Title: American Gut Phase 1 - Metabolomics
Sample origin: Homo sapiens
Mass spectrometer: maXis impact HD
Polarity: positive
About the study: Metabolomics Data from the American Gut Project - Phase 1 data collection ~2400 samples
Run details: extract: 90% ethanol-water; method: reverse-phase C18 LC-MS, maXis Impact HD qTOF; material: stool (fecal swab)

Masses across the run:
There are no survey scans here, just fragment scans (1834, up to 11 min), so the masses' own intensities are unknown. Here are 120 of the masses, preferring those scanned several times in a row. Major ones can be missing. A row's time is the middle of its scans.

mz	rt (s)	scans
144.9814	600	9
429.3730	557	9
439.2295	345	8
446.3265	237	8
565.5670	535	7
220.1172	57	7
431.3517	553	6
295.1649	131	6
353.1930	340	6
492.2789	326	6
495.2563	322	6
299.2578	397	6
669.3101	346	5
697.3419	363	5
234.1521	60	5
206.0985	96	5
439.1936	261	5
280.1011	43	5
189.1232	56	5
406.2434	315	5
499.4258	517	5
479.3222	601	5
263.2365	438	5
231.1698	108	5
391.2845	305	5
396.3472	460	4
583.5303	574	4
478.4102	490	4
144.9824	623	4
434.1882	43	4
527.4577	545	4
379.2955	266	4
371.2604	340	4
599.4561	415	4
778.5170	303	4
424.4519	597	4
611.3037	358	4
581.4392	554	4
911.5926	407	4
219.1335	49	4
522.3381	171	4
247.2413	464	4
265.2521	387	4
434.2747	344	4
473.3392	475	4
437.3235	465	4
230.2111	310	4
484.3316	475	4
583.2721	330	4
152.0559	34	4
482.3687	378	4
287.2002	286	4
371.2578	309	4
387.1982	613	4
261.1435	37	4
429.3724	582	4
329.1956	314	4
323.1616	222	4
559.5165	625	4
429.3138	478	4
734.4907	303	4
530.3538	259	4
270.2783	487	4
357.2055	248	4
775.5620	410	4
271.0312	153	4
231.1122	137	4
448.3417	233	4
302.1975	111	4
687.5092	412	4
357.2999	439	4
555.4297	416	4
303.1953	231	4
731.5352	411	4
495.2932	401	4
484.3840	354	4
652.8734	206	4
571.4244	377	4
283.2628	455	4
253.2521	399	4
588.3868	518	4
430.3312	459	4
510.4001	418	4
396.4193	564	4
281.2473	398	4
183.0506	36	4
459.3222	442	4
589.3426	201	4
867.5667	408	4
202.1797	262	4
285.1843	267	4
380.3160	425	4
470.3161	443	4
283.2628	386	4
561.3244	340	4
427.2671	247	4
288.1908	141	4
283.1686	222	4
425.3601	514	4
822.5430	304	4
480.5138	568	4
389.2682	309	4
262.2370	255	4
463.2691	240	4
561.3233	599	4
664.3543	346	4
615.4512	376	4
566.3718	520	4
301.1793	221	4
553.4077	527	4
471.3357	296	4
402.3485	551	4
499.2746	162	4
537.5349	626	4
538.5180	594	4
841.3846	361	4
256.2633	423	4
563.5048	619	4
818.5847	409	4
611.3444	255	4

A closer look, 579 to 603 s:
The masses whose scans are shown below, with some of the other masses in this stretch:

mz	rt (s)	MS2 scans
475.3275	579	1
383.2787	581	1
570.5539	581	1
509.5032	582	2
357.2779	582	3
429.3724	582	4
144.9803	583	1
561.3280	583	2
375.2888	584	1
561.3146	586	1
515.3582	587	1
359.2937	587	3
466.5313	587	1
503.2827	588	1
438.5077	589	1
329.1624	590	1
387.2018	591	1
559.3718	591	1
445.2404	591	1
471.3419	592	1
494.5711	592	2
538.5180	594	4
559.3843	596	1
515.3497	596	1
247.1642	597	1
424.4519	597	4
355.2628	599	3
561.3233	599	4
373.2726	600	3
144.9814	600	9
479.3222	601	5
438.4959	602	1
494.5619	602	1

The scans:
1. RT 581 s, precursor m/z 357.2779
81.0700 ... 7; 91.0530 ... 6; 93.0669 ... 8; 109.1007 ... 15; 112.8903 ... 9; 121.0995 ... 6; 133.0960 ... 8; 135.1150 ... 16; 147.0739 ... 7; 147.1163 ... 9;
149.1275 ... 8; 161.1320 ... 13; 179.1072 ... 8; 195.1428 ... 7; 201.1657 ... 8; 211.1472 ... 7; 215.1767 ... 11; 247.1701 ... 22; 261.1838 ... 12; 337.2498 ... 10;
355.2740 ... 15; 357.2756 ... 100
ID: The ion is C24H37O2+.

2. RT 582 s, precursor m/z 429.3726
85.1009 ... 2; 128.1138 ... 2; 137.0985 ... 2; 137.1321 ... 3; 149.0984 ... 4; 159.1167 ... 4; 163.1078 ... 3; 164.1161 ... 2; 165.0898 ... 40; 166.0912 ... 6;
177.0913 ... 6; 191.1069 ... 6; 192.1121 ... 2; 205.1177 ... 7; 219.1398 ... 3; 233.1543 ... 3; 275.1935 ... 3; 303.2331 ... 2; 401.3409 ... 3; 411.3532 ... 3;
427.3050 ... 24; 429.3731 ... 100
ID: The ion is C29H49O2+. This scan alone may not settle the call.

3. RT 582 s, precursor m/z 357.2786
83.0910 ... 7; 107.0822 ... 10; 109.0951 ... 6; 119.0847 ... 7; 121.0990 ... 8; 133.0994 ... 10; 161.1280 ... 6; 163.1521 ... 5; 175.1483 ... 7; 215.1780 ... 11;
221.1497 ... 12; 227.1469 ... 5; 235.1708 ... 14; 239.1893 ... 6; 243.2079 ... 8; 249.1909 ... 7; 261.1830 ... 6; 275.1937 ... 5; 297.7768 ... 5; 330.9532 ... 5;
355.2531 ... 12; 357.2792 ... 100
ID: Tentative composition C24H37O2+.

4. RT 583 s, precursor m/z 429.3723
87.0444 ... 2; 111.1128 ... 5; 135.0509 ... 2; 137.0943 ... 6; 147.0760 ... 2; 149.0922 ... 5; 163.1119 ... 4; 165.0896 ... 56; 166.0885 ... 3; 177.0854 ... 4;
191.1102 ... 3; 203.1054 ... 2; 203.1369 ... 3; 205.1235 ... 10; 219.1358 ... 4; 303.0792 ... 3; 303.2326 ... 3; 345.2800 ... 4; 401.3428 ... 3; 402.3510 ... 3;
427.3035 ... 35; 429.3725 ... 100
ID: The ion is C29H49O2+. This scan alone may not settle the call. (p = 0.96).
Fragment ions:
- 429.3725 C29H49O2+ (precursor)
- 219.1358 C14H19O2+
- 203.1054 C13H15O2+
- 165.0896 C10H13O2+
- 163.1119 C11H15O+
- 87.0444 C4H7O2+

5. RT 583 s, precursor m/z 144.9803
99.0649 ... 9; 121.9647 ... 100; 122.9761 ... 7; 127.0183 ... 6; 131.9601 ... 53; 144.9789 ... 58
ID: Reads as inorganic or metal-containing ion. (p = 0.65)

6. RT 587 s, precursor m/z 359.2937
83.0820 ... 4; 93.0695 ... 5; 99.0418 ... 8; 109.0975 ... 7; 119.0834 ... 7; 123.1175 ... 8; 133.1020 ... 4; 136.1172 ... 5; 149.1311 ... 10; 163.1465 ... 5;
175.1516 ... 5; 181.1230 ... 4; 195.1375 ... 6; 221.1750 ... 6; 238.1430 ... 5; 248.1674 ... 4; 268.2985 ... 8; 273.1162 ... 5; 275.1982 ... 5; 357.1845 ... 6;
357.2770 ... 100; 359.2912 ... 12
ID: Tentative composition C24H39O2+.

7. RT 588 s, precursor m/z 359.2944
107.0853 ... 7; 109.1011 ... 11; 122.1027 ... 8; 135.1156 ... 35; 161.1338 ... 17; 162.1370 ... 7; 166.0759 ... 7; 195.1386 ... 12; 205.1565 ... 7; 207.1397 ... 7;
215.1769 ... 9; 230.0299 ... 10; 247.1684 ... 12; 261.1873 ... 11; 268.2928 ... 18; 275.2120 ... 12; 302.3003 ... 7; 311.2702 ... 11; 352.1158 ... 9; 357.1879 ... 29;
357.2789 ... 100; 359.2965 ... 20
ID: Tentative composition C24H39O2+.

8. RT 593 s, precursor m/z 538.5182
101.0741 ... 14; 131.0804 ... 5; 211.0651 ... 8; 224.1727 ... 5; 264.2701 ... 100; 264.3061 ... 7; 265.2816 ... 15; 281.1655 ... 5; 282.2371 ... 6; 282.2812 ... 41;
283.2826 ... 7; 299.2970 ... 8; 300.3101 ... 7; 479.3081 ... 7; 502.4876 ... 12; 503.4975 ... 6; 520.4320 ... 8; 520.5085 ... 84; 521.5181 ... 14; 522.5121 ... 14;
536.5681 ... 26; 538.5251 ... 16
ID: The ion is C34H68NO3+. This scan alone may not settle the call.

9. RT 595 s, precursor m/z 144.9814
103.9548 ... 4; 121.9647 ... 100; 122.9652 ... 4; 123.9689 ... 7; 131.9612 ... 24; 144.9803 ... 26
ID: Reads as inorganic or metal-containing ion. (p = 0.80)

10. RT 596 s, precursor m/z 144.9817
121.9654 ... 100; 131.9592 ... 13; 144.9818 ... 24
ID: Reads as inorganic or metal-containing ion. (p = 0.80)

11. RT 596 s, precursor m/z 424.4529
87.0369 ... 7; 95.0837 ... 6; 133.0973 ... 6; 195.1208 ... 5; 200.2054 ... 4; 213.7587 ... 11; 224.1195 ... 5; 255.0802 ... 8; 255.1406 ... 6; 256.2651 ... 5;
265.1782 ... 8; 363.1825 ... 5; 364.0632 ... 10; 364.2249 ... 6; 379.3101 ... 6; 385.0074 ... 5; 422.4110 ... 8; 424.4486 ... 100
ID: Tentative composition C28H58NO+. This scan alone may not settle the call.

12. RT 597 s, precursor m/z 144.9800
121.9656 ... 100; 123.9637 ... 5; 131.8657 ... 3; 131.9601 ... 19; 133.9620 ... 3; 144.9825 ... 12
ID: Reads as inorganic or metal-containing ion. (p = 0.80)

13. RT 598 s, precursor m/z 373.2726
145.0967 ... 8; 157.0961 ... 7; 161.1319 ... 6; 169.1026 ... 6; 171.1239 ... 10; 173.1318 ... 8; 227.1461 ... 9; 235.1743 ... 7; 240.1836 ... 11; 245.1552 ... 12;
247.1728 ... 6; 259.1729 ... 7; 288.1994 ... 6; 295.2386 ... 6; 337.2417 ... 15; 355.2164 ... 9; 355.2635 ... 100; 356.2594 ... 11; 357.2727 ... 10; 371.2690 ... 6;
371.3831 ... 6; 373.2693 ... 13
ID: C24H37O3+; most likely C24H36O3 as [M+H]+. No structure assigned.

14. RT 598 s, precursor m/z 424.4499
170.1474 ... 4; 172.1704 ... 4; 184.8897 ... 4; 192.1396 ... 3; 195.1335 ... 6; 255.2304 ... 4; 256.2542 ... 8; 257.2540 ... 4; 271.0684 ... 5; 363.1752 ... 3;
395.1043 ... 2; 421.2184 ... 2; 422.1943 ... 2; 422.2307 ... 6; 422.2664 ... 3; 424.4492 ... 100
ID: Tentative composition C28H58NO+. This scan alone may not settle the call.

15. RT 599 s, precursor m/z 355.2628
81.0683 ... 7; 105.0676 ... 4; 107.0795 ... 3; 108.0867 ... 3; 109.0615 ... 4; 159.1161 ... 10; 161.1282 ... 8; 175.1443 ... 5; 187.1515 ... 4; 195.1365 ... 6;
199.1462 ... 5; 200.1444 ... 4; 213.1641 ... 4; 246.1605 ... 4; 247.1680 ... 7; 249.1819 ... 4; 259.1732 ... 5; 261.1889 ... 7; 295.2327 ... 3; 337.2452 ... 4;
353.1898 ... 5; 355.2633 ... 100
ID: The ion is C24H35O2+.

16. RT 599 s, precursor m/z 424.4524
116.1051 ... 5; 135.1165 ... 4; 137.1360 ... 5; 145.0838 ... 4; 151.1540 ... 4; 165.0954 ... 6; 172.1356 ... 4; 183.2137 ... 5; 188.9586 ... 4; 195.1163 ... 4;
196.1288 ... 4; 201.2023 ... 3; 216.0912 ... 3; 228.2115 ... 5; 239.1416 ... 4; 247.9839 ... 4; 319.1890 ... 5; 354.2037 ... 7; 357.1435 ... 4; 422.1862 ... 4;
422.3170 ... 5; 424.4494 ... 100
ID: Tentative composition C28H58NO+. This scan alone may not settle the call.

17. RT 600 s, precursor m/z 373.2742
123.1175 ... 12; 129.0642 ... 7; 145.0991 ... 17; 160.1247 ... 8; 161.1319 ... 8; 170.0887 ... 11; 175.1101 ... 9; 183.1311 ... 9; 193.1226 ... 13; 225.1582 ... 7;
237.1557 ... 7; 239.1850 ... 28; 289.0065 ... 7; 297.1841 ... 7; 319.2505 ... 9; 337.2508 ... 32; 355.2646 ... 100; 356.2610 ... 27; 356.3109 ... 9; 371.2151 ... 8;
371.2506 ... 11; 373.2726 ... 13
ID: C24H37O3+; most likely C24H36O3 as [M+H]+. No structure assigned.

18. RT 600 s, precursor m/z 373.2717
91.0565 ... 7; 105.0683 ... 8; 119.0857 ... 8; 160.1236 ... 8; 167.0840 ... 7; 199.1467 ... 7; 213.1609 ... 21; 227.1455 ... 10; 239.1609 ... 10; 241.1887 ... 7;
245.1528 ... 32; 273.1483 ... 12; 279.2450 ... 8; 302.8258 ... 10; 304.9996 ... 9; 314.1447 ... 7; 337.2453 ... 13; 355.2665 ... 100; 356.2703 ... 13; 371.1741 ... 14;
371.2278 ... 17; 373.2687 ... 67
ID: By mass alone: 119.0857 C9H11+.

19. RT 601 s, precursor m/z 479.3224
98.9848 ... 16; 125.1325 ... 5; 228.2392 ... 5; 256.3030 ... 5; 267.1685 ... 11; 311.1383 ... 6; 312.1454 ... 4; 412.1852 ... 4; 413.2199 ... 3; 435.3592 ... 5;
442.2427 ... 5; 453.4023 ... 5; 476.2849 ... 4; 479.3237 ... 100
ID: Tentative composition C28H44N2NaO3+. This ion alone may not settle the call.

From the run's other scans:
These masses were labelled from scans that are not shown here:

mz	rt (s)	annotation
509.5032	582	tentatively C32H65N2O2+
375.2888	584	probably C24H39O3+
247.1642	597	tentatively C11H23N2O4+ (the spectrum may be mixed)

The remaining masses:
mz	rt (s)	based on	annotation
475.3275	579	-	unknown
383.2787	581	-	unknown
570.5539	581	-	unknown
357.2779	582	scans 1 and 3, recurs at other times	probably C24H37O2+ (perhaps background, or a peak's tail)
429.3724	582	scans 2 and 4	probably C29H49O2+
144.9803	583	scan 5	probably an inorganic or metal-containing ion
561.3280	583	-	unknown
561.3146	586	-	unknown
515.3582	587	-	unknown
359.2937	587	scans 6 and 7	tentatively C24H39O2+
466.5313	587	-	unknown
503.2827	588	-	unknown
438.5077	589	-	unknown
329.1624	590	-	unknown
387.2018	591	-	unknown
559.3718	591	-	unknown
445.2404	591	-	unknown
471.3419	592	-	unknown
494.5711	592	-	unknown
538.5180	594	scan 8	probably C34H68NO3+
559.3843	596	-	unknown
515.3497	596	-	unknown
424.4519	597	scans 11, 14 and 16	tentatively C28H58NO+
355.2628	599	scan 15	probably C24H35O2+
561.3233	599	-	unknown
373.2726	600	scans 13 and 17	probably C24H36O3 [M+H]+
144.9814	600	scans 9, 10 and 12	probably an inorganic or metal-containing ion
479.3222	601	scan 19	tentatively C28H44N2NaO3+
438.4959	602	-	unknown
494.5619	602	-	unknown